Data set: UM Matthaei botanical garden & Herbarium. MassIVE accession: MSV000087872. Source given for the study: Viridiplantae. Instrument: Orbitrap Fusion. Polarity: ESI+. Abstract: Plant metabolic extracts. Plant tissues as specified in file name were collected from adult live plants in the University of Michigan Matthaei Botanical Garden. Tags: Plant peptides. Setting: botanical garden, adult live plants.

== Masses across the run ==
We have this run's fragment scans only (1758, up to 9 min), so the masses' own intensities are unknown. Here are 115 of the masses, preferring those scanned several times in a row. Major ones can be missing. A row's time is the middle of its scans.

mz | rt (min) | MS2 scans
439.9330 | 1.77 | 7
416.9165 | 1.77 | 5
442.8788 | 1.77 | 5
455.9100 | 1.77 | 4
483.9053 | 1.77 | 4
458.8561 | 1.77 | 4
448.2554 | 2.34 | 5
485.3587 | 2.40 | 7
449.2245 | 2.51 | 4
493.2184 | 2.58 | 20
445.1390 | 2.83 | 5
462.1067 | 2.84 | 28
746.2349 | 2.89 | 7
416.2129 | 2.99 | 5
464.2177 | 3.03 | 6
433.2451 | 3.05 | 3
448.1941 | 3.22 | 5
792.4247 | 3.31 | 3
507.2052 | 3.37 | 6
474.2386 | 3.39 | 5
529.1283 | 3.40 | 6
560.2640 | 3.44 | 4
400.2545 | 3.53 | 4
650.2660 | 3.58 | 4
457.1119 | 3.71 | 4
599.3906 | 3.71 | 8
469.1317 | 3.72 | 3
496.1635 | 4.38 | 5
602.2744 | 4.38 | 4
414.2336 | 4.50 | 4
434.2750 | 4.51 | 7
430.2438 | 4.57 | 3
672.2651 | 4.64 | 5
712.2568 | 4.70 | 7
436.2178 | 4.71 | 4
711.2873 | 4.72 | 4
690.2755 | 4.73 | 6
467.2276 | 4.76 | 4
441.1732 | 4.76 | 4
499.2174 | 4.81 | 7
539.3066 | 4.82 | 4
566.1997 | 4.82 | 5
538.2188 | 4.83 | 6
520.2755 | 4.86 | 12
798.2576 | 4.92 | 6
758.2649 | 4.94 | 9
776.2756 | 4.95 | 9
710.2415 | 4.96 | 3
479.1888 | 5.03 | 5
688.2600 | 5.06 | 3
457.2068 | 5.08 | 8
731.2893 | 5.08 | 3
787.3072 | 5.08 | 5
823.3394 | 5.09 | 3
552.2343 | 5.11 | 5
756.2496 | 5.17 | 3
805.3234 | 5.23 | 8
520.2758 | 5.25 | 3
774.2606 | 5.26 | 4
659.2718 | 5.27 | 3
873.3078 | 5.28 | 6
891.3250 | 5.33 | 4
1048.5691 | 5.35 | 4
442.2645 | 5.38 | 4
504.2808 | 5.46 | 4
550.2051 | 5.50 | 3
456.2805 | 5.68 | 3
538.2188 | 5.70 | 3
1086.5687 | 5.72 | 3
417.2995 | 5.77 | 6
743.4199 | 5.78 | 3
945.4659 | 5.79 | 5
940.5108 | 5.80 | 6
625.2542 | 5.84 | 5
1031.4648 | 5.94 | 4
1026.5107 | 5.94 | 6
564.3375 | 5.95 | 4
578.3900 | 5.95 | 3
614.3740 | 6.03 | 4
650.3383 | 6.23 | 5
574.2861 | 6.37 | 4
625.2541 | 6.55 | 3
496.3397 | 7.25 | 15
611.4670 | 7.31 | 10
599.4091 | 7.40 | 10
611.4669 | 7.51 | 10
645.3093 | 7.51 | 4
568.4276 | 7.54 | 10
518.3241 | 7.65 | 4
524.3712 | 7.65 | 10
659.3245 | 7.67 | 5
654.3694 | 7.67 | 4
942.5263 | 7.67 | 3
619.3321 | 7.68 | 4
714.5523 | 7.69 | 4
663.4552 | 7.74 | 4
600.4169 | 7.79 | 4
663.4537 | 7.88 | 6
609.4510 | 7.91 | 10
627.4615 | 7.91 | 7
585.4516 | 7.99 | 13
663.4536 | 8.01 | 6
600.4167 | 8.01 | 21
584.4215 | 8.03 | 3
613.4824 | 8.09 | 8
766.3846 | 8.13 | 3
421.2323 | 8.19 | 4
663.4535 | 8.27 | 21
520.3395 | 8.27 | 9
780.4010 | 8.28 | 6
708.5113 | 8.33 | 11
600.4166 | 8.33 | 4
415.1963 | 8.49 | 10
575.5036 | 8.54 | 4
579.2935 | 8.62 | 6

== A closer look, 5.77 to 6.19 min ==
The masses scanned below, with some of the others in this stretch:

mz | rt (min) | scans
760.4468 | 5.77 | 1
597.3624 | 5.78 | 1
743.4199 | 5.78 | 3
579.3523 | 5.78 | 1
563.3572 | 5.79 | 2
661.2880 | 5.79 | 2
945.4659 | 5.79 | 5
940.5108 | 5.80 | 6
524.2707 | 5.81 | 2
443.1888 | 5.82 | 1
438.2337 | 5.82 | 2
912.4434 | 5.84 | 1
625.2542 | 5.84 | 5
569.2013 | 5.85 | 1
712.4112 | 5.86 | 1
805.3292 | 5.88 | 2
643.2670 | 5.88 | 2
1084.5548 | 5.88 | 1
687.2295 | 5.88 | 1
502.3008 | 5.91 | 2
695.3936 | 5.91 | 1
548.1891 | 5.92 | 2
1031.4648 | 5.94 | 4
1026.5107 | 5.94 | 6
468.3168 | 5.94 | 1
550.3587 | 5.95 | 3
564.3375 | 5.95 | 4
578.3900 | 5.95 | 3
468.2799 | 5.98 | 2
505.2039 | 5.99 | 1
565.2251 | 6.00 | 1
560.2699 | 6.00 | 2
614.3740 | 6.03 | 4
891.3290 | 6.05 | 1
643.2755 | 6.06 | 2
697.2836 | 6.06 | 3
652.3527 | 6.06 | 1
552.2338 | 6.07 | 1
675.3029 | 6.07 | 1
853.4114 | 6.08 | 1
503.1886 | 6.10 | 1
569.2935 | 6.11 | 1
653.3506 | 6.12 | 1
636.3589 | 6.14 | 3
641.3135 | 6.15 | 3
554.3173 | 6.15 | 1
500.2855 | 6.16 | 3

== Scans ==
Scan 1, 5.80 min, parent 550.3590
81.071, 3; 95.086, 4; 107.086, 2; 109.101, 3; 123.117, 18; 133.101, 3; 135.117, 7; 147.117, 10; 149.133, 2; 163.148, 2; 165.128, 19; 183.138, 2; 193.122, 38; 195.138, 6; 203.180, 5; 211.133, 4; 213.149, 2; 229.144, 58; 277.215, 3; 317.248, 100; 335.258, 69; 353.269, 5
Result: Composition C27H52NO10+; not identified further. This scan alone may not settle the call. Much of the strong signal is not assigned to this ion.

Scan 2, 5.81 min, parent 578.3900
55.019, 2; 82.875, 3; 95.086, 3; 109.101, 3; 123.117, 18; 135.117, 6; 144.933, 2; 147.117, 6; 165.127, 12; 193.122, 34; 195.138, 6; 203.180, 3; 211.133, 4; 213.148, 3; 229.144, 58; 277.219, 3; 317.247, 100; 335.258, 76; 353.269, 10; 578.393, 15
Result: Low-mass fragments fit 147.117 C11H15+, 135.117 C10H15+, 123.117 C9H15+.

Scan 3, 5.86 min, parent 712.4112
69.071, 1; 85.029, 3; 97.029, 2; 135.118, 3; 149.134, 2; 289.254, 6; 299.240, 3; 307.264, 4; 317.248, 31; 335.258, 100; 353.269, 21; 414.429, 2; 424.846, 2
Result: C33H62NO15+; most likely C33H58O15 as [M+NH4]+. No structure assigned.
Candidates for C33H58O15 [M+NH4]+, with the chance of each: CC(CCCCCCCCCCCCCC1OC(=O)C(C)C1C(=O)OC1OC(CO)C(O)C(O)C1O)OC1OC(CO)C(O)C(O)C1O, p=14%; something else, p=86%
Peaks: 307.264 C20H35O2+; 317.248 C21H33O2+; 335.258 C21H35O3+; 353.269 C21H37O4+

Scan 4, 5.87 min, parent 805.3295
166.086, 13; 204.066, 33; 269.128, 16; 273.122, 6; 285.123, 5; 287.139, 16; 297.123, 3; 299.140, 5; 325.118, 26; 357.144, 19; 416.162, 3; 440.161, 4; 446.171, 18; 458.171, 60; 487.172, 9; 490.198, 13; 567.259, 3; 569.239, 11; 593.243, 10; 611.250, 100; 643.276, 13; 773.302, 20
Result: [M+H]+ of Ep-PxB-5 (C41H48N4O13); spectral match. C=CC1=C(C)C(=Cc2[nH]c(C3c4[nH]c(Cc5[nH]c(C=O)c(C)c5CCOC5OC(CO)C(O)C(O)C5O)c(C)c4C(=O)C3C(=O)OC)c(CCC(=O)O)c2C)NC1=O Regioisomers cannot be ruled out by MS2.
Peaks: 166.086 C9H12NO2+; 204.066 C11H10NO3+; 269.128 C16H17N2O2+; 287.139 C16H19N2O3+; 297.123 C17H17N2O3+; 299.140 C17H19N2O3+; 325.118 C18H17N2O4+; 357.144 C19H21N2O5+; 416.162 C24H22N3O4+; 440.161 C26H22N3O4+; 446.171 C25H24N3O5+; 458.171 C26H24N3O5+; 487.172 C24H27N2O9+; 490.198 C27H28N3O6+; 567.259 C32H39O9+; 593.243 C39H33N2O4+; 773.302 C40H45N4O12+

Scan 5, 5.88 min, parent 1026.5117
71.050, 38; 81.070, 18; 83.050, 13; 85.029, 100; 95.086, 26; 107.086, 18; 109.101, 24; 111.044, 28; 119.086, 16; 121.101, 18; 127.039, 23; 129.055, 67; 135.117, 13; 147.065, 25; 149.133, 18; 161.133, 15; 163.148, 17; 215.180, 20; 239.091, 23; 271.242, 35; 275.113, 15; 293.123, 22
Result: [M+NH4]+ of C47H76O23; a weak lead is C=CC(C)(CCC=C(C)CCC=C(C)CCC=C(C)COC1OC(COC(=O)CC(=O)O)C(OC2OC(C)C(O)C(O)C2O)C(O)C1O)OC1OC(CO)C(OC2OC(C)C(O)C(O)C2O)C(O)C1O or something close to it. Class: Prenol lipids.
Candidates for C47H76O23 [M+NH4]+, with the chance of each: C=CC(C)(CCC=C(C)CCC=C(C)CCC=C(C)COC1OC(COC(=O)CC(=O)O)C(OC2OC(C)C(O)C(O)C2O)C(O)C1O)OC1OC(CO)C(OC2OC(C)C(O)C(O)C2O)C(O)C1O, p=40%; Nicotianoside IV, C=CC(C)(CCC=C(C)CCC=C(C)CCC=C(C)COC1OC(CO)C(OC2OC(C)C(O)C(O)C2O)C(O)C1O)OC1OC(COC(=O)CC(=O)O)C(OC2OC(C)C(O)C(O)C2O)C(O)C1O, p=14%; something else, p=46%
Peaks: 71.050 C4H7O+; 81.070 C6H9+; 83.050 C5H7O+; 85.029 C4H5O2+; 95.086 C7H11+; 107.086 C8H11+; 109.101 C8H13+; 111.044 C6H7O2+; 119.086 C9H11+; 121.101 C9H13+; 127.039 C6H7O3+; 129.055 C6H9O3+; 135.117 C10H15+; 147.065 C6H11O4+; 149.133 C11H17+; 161.133 C12H17+; 163.148 C12H19+; 215.180 C16H23+; 239.091 C12H15O5+; 271.242 C20H31+; 275.113 C12H19O7+; 293.123 C12H21O8+

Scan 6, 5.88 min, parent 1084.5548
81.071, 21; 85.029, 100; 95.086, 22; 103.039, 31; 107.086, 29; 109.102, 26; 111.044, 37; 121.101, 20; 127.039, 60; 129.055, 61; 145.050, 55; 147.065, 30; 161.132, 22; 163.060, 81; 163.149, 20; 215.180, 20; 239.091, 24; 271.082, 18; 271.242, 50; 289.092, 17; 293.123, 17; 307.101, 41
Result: Level 3: related to the [M+NH4]+ ion of Capsianoside ii, C=CC(C)(CCC=C(C)CCC=C(C)CCC=C(C)COC1OC(C)C(O)C(OC2OC(COC3OC(C)C(O)C(O)C3O)C(O)C(O)C2O)C1O)OC1OC(CO)C(O)C(O)C1OC1OC(CO)C(O)C(O)C1O, with -H2O (-18.0106 Da). 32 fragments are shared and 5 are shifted. Ion formula C50H86NO24+. The formula is firmer than the structure.
Peaks: 81.071 C6H9+; 85.029 C4H5O2+; 95.086 C7H11+; 107.086 C8H11+; 109.102 C8H13+; 111.044 C6H7O2+; 121.101 C9H13+; 127.039 C6H7O3+; 129.055 C6H9O3+; 145.050 C6H9O4+; 147.065 C6H11O4+; 161.132 C12H17+; 163.060 C6H11O5+; 163.149 C12H19+; 215.180 C16H23+; 239.091 C12H15O5+; 271.242 C20H31+; 293.123 C12H21O8+

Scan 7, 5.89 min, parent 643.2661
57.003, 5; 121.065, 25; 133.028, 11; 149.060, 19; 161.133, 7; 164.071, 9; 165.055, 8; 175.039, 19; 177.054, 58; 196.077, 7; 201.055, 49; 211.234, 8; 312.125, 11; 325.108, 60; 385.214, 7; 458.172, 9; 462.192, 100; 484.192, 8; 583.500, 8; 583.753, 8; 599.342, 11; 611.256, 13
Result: [M+H]+ of C36H38N2O9; best candidate, uncertain: Cannabisin E, COc1cc(C(O)C(Oc2ccc(C=CC(=O)NCCc3ccc(O)cc3)cc2OC)C(=O)NCCc2ccc(O)cc2)ccc1O.
Candidates for C36H38N2O9 [M+H]+, with the chance of each: Cannabisin E, COc1cc(C(O)C(Oc2ccc(C=CC(=O)NCCc3ccc(O)cc3)cc2OC)C(=O)NCCc2ccc(O)cc2)ccc1O, p=58%; COc1cc(C=CC(=O)NCCc2ccc(O)cc2)cc(OC(C(=O)NCCc2ccc(O)cc2)C(O)c2ccc(O)c(OC)c2)c1, p=11%; something else, p=31%
Peaks: 121.065 C8H9O+; 133.028 C8H5O2+; 149.060 C9H9O2+; 161.133 C12H17+; 164.071 C9H10NO2+; 165.055 C9H9O3+; 175.039 C10H7O3+; 177.054 C10H9O3+; 196.077 C13H10NO+; 201.055 C12H9O3+; 325.108 C19H17O5+; 385.214 C22H29N2O4+; 462.192 C27H28NO6+; 484.192 C33H26NO3+

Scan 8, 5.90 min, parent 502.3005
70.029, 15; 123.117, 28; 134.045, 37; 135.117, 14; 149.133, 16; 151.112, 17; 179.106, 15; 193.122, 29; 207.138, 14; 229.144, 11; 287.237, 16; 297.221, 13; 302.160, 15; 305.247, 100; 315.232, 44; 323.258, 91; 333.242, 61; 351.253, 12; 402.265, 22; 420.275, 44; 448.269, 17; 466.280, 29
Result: C25H44NO9+; most likely C25H43NO9 as [M+H]+. No structure assigned.
Peaks: 70.029 C3H4NO+; 123.117 C9H15+; 134.045 C4H8NO4+; 135.117 C10H15+; 149.133 C11H17+; 151.112 C10H15O+; 179.106 C11H15O2+; 193.122 C12H17O2+; 207.138 C13H19O2+; 229.144 C12H21O4+; 287.237 C20H31O+; 302.160 C14H24NO6+; 305.247 C20H33O2+; 323.258 C20H35O3+; 333.242 C21H33O3+; 351.253 C21H35O4+; 402.265 C24H36NO4+; 420.275 C24H38NO5+; 448.269 C25H38NO6+; 466.280 C25H40NO7+

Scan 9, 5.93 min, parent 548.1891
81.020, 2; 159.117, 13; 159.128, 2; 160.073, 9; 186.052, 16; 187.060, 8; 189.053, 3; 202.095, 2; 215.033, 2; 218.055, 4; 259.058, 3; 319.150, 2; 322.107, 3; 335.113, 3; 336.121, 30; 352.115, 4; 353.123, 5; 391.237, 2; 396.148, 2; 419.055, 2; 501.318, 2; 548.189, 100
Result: C28H31NNaO9+; most likely C28H31NO9 as [M+Na]+. No structure assigned.
Peaks: 159.117 C12H15+; 160.073 C8H11NNaO+; 186.052 C9H9NNaO2+; 187.060 C8H11O5+; 189.053 C9H10NaO3+; 215.033 C10H8NaO4+; 218.055 C10H11NaO4+•; 259.058 C12H12NaO5+; 319.150 C25H19+; 335.113 C17H19O7+; 336.121 C18H19NNaO4+; 352.115 C18H19NNaO5+; 353.123 C17H21O8+; 548.189 C28H31NNaO9+ precursor

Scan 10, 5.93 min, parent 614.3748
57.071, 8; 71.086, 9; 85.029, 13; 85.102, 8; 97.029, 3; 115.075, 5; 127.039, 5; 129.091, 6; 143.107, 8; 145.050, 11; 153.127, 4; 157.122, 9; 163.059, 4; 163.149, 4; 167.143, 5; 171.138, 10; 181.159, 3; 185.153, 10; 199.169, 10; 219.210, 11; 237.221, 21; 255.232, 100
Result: C28H56NO13+; most likely C28H52O13 as [M+NH4]+. No structure assigned.
Peaks: 57.071 C4H9+; 71.086 C5H11+; 85.029 C4H5O2+; 85.102 C6H13+; 115.075 C6H11O2+; 127.039 C6H7O3+; 129.091 C7H13O2+; 143.107 C8H15O2+; 145.050 C6H9O4+; 157.122 C9H17O2+; 163.059 C6H11O5+; 167.143 C11H19O+; 171.138 C10H19O2+; 185.153 C11H21O2+; 199.169 C12H23O2+; 219.210 C16H27+; 237.221 C16H29O+; 255.232 C16H31O2+

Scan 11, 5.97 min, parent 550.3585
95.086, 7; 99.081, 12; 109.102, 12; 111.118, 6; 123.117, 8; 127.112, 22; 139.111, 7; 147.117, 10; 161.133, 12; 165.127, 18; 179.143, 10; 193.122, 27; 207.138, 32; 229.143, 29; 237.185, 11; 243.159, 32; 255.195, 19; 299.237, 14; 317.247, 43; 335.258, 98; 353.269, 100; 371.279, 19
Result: C27H52NO10+; most likely C27H48O10 as [M+NH4]+. No structure assigned.
Peaks: 95.086 C7H11+; 99.081 C6H11O+; 109.102 C8H13+; 111.118 C8H15+; 123.117 C9H15+; 127.112 C8H15O+; 139.111 C9H15O+; 147.117 C11H15+; 161.133 C12H17+; 165.127 C11H17O+; 179.143 C12H19O+; 193.122 C12H17O2+; 207.138 C13H19O2+; 229.143 C12H21O4+; 237.185 C15H25O2+; 243.159 C13H23O4+; 255.195 C15H27O3+; 299.237 C21H31O+; 353.269 C21H37O4+; 371.279 C21H39O5+

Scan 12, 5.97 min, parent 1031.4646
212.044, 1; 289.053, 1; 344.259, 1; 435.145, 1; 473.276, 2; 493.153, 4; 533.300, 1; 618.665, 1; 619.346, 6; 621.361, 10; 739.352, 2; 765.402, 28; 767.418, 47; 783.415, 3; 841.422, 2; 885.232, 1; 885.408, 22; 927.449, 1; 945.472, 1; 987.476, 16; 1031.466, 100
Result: Elutes with scan 5, and the two masses fit one molecule, C47H76O23, as [M+NH4]+ there and [M+Na]+ here. Going by this scan only: [M+Na]+ of C47H76O23; probably Nicotianoside IV, C=CC(C)(CCC=C(C)CCC=C(C)CCC=C(C)COC1OC(CO)C(OC2OC(C)C(O)C(O)C2O)C(O)C1O)OC1OC(COC(=O)CC(=O)O)C(OC2OC(C)C(O)C(O)C2O)C(O)C1O or a near isomer.
Peaks: 473.276 C24H41O9+; 493.153 C18H30NaO14+; 619.346 C32H52NaO10+; 621.361 C32H54NaO10+; 739.352 C35H56NaO15+; 767.418 C38H64NaO14+; 885.408 C41H66NaO19+; 987.476 C46H76NaO21+; 1031.466 C47H76NaO23+ precursor

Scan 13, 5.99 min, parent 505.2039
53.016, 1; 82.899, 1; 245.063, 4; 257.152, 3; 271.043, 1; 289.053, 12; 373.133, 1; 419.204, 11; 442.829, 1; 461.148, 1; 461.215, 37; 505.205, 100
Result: C24H34NaO10+; most likely C24H34O10 as [M+Na]+. No structure assigned. Class: Prenol lipids.
Peaks: 245.063 C8H14NaO7+; 257.152 C15H22NaO2+; 289.053 C9H14NaO9+; 419.204 C21H32NaO7+; 461.215 C23H34NaO8+; 505.205 C24H34NaO10+ precursor

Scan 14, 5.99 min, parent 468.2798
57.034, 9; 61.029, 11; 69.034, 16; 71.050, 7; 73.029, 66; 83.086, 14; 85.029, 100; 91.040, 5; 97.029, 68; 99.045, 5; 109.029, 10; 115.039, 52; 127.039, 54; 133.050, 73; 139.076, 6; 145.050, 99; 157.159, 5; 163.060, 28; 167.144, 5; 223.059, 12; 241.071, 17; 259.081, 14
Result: C21H42NO10+; most likely C21H38O10 as [M+NH4]+. No structure assigned.
Peaks: 57.034 C3H5O+; 61.029 C2H5O2+; 69.034 C4H5O+; 71.050 C4H7O+; 73.029 C3H5O2+; 83.086 C6H11+; 85.029 C4H5O2+; 91.040 C3H7O3+; 97.029 C5H5O2+; 99.045 C5H7O2+; 109.029 C6H5O2+; 115.039 C5H7O3+; 127.039 C6H7O3+; 133.050 C5H9O4+; 139.076 C8H11O2+; 145.050 C6H9O4+; 157.159 C10H21O+; 163.060 C6H11O5+; 167.144 C11H19O+; 223.059 C11H11O5+; 241.071 C11H13O6+

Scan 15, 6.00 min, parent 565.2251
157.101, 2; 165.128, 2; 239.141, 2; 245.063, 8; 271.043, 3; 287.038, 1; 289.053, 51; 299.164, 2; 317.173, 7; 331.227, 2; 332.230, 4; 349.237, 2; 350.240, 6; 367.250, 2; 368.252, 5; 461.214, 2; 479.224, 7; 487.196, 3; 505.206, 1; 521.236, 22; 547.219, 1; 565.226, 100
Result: C26H38NaO12+; most likely C26H38O12 as [M+Na]+. No structure assigned.
Peaks: 165.128 C11H17O+; 239.141 C15H20NaO+; 245.063 C8H14NaO7+; 271.043 C9H12NaO8+; 289.053 C9H14NaO9+; 317.173 C17H26NaO4+; 349.237 C21H33O4+; 487.196 C26H31O9+; 521.236 C25H38NaO10+; 565.226 C26H38NaO12+ precursor

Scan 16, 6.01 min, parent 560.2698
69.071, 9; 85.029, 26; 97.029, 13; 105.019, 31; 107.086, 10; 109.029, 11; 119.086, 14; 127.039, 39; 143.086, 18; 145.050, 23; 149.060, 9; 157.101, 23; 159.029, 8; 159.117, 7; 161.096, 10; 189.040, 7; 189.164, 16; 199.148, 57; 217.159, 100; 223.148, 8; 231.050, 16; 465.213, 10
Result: Elutes with scan 15, and together they fit one molecule, C26H38O12, as [M+Na]+ there and [M+NH4]+ here. That would make the ion C26H42NO12+.
Peaks: 69.071 C5H9+; 85.029 C4H5O2+; 97.029 C5H5O2+; 105.019 C3H5O4+; 107.086 C8H11+; 109.029 C6H5O2+; 119.086 C9H11+; 127.039 C6H7O3+; 143.086 C11H11+; 145.050 C6H9O4+; 149.060 C9H9O2+; 157.101 C12H13+; 159.029 C6H7O5+; 159.117 C12H15+; 161.096 C11H13O+; 189.040 C7H9O6+; 189.164 C14H21+; 199.148 C15H19+; 217.159 C15H21O+; 223.148 C17H19+; 231.050 C9H11O7+; 465.213 C24H33O9+

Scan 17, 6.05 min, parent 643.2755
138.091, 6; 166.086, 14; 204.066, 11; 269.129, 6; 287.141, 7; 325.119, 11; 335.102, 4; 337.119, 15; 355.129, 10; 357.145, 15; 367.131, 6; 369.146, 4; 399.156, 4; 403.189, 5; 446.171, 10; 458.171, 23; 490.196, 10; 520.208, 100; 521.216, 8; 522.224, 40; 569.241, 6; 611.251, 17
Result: C35H39N4O8+; most likely C35H38N4O8 as [M+H]+. No structure assigned. Class: Tetrapyrroles and derivatives.
Candidates for C35H38N4O8 [M+H]+, with the chance of each: Ep-PxB-6, C=CC1=C(C)C(=Cc2[nH]c(C3c4[nH]c(Cc5[nH]c(C=O)c(C)c5CCO)c(C)c4C(=O)C3C(=O)OC)c(CCC(=O)O)c2C)NC1=O, p=20%; something else, p=80%
Peaks: 138.091 C8H12NO+; 166.086 C9H12NO2+; 204.066 C11H10NO3+; 269.129 C16H17N2O2+; 325.119 C18H17N2O4+; 335.102 C19H15N2O4+; 337.119 C19H17N2O4+; 355.129 C19H19N2O5+; 357.145 C19H21N2O5+; 369.146 C20H21N2O5+; 446.171 C25H24N3O5+; 458.171 C26H24N3O5+; 520.208 C28H30N3O7+; 522.224 C28H32N3O7+; 569.241 C32H33N4O6+; 611.251 C34H35N4O7+

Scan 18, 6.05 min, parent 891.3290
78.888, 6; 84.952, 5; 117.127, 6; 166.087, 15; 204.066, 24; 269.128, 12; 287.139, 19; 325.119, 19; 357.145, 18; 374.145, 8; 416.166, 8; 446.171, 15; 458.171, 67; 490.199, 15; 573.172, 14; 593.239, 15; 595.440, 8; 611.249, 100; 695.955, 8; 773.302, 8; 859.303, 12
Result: Formula C44H50N4O16, ion [M+H]+. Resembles Ep-PxB-4 (C=CC1=C(C)C(=Cc2[nH]c(C3c4[nH]c(Cc5[nH]c(C=O)c(C)c5CCOC5OC(COC(=O)CC(=O)O)C(O)C(O)C5O)c(C)c4C(=O)C3C(=O)OC)c(CCC(=O)O)c2C)NC1=O) but not peak for peak; possibly an isomer.
Peaks: 166.087 C9H12NO2+; 204.066 C11H10NO3+; 269.128 C16H17N2O2+; 287.139 C16H19N2O3+; 325.119 C18H17N2O4+; 357.145 C19H21N2O5+; 446.171 C25H24N3O5+; 458.171 C26H24N3O5+; 490.199 C27H28N3O6+; 573.172 C27H29N2O12+; 859.303 C43H47N4O15+

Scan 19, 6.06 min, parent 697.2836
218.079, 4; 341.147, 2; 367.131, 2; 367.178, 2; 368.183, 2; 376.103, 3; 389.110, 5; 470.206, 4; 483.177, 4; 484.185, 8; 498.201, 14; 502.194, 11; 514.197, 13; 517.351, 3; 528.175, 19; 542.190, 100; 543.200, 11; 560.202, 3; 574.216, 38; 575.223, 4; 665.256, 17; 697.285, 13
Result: C36H42N4NaO9+; most likely C36H42N4O9 as [M+Na]+. No structure assigned.
Peaks: 218.079 C10H13NNaO3+; 389.110 C17H17N4O7+; 483.177 C25H27N2O8+; 484.185 C26H27N3NaO5+; 498.201 C27H29N3NaO5+; 502.194 C26H29N3NaO6+; 528.175 C27H27N3NaO7+; 542.190 C28H29N3NaO7+; 543.200 C30H32NaO8+; 574.216 C29H33N3NaO8+; 697.285 C36H42N4NaO9+ precursor

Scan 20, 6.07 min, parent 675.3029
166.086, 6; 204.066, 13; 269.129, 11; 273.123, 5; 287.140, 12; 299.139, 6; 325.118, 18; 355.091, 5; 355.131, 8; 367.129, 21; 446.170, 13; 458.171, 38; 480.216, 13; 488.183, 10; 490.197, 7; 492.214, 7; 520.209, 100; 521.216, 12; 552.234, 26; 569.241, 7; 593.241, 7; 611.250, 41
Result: Comes out with scan 19, and the two masses fit one molecule, C36H42N4O9, as [M+Na]+ there and [M+H]+ here. So this ion is probably C36H43N4O9+.
Peaks: 166.086 C9H12NO2+; 204.066 C11H10NO3+; 269.129 C16H17N2O2+; 273.123 C15H17N2O3+; 287.140 C16H19N2O3+; 299.139 C17H19N2O3+; 325.118 C18H17N2O4+; 367.129 C20H19N2O5+; 446.170 C22H26N2O8+•; 458.171 C26H24N3O5+; 488.183 C27H26N3O6+; 490.197 C27H28N3O6+; 492.214 C27H30N3O6+; 520.209 C28H30N3O7+; 521.216 C28H31N3O7+•; 552.234 C29H34N3O8+; 569.241 C32H33N4O6+; 593.241 C34H33N4O6+; 611.250 C34H35N4O7+

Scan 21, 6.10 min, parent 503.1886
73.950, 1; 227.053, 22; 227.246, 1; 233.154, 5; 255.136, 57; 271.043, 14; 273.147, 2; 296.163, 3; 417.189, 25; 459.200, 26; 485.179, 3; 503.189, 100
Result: C24H32NaO10+; most likely C24H32O10 as [M+Na]+. No structure assigned.
Peaks: 227.053 C8H12NaO6+; 233.154 C15H21O2+; 255.136 C15H20NaO2+; 271.043 C9H12NaO8+; 417.189 C21H30NaO7+; 459.200 C23H32NaO8+; 485.179 C24H30NaO9+; 503.189 C24H32NaO10+ precursor

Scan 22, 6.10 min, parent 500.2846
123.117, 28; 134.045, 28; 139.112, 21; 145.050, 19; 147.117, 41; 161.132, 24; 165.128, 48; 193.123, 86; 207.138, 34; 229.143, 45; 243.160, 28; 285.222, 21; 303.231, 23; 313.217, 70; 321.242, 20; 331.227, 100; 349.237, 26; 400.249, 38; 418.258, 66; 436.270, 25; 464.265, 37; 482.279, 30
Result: C25H42NO9+; most likely C25H41NO9 as [M+H]+. No structure assigned.
Peaks: 123.117 C9H15+; 134.045 C4H8NO4+; 139.112 C9H15O+; 145.050 C6H9O4+; 147.117 C11H15+; 161.132 C12H17+; 165.128 C11H17O+; 193.123 C12H17O2+; 207.138 C13H19O2+; 229.143 C12H21O4+; 243.160 C13H23O4+; 285.222 C20H29O+; 321.242 C20H33O3+; 331.227 C21H31O3+; 349.237 C21H33O4+; 400.249 C24H34NO4+; 418.258 C24H36NO5+; 436.270 C24H38NO6+; 464.265 C25H38NO7+

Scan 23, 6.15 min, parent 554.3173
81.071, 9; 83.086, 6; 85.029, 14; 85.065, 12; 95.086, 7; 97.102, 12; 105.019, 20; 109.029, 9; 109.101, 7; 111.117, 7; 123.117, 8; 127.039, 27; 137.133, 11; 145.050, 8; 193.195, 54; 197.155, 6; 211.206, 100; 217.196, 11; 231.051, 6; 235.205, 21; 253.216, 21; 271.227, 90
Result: C25H48NO12+; most likely C25H44O12 as [M+NH4]+. No structure assigned.
Peaks: 81.071 C6H9+; 83.086 C6H11+; 85.029 C4H5O2+; 85.065 C5H9O+; 95.086 C7H11+; 97.102 C7H13+; 105.019 C3H5O4+; 109.029 C6H5O2+; 109.101 C8H13+; 111.117 C8H15+; 123.117 C9H15+; 127.039 C6H7O3+; 137.133 C10H17+; 145.050 C6H9O4+; 193.195 C14H25+; 197.155 C12H21O2+; 211.206 C14H27O+; 217.196 C16H25+; 231.051 C9H11O7+; 235.205 C16H27O+; 253.216 C16H29O2+; 271.227 C16H31O3+

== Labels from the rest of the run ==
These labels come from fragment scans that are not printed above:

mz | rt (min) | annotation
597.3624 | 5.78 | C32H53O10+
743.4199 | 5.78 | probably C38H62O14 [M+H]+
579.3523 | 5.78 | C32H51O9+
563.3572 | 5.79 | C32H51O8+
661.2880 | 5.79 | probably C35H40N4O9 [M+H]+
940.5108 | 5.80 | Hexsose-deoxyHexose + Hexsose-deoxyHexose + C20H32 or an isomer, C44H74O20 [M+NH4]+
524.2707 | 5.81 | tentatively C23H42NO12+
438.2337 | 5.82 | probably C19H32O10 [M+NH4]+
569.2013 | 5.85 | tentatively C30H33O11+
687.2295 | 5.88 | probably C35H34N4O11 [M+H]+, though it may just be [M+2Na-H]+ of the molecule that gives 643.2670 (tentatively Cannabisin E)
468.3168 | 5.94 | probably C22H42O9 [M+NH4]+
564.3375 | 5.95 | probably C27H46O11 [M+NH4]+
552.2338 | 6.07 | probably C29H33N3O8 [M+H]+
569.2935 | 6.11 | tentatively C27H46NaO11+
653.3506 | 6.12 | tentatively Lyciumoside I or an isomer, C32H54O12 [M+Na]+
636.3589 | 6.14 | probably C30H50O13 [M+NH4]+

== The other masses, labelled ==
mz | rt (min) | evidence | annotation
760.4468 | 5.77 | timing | probably [M+NH4]+ of the molecule that gives 743.4199 (C38H62O14)
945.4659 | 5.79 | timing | probably [M+Na]+ of the molecule that gives 940.5108 (C44H74O20)
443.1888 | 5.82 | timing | probably [M+Na]+ of the molecule that gives 438.2337 (C19H32O10)
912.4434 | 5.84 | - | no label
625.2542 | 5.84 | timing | probably [M+H-H2O]+ of the molecule that gives 643.2670 (tentatively Cannabisin E)
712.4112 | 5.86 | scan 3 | probably C33H58O15 [M+NH4]+
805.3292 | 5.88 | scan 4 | putatively Ep-PxB-5 or an isomer, C41H48N4O13 [M+H]+
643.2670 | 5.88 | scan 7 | tentatively Cannabisin E, C36H38N2O9 [M+H]+
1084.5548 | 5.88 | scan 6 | C50H86NO24+
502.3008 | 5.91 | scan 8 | probably C25H43NO9 [M+H]+
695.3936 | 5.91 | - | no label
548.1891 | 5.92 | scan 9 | probably C28H31NO9 [M+Na]+
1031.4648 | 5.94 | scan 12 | likely Nicotianoside IV or an isomer, C47H76O23 [M+Na]+
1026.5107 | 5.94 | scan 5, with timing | tentatively C=CC(C)(CCC=C(C)CCC=C(C)CCC=C(C)COC1OC(COC(=O)CC(=O)O)C(OC2OC(C)C(O)C(O)C2O)C(O)C1O)OC1OC(CO)C(OC2OC(C)C(O)C(O)C2O)C(O)C1O or an isomer, C47H76O23 [M+NH4]+, though it may just be [M+NH4]+ of the molecule that gives 1031.4648 (likely Nicotianoside IV or an isomer)
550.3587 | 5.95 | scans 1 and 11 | probably C27H48O10 [M+NH4]+
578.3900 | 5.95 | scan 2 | no label
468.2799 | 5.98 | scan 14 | probably C21H38O10 [M+NH4]+
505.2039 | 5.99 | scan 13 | probably C24H34O10 [M+Na]+
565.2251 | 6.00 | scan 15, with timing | probably [M+Na]+ of the molecule that gives 560.2699 (C26H38O12)
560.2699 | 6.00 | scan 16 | probably C26H38O12 [M+NH4]+
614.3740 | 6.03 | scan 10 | probably C28H52O13 [M+NH4]+
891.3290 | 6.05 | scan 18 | tentatively Ep-PxB-4 or an isomer, C44H50N4O16 [M+H]+
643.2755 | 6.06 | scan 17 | probably C35H38N4O8 [M+H]+
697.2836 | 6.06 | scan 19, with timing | probably [M+Na]+ of the molecule that gives 675.3029 (C36H42N4O9)
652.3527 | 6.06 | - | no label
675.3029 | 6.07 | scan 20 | probably C36H42N4O9 [M+H]+
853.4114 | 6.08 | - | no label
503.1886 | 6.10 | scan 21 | probably C24H32O10 [M+Na]+
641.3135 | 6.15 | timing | probably [M+Na]+ of the molecule that gives 636.3589 (C30H50O13)
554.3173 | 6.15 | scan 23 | probably C25H44O12 [M+NH4]+
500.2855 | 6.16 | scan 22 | probably C25H41NO9 [M+H]+

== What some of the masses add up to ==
- At 5.78 min, 2 masses probably come from one molecule, C38H62O14: 743.4199 [M+H]+ and 760.4468 [M+NH4]+.
- At 5.80 min, 2 masses probably come from one molecule, Hexsose-deoxyHexose + Hexsose-deoxyHexose + C20H32 or an isomer (C44H74O20): 940.5108 [M+NH4]+ and 945.4659 [M+Na]+.
- At 5.82 min, 2 masses probably come from one molecule, C19H32O10: 438.2337 [M+NH4]+ and 443.1888 [M+Na]+.
- At 5.88 min, 2 masses probably come from one molecule, tentatively Cannabisin E (C36H38N2O9): 643.2670 [M+H]+ and 625.2542 [M+H-H2O]+.
- At 6.00 min, 2 masses probably come from one molecule, C26H38O12: 560.2699 [M+NH4]+ and 565.2251 [M+Na]+.
- At 6.07 min, 2 masses probably come from one molecule, C36H42N4O9: 675.3029 [M+H]+ and 697.2836 [M+Na]+.
- At 6.14 min, 2 masses probably come from one molecule, C30H50O13: 636.3589 [M+NH4]+ and 641.3135 [M+Na]+.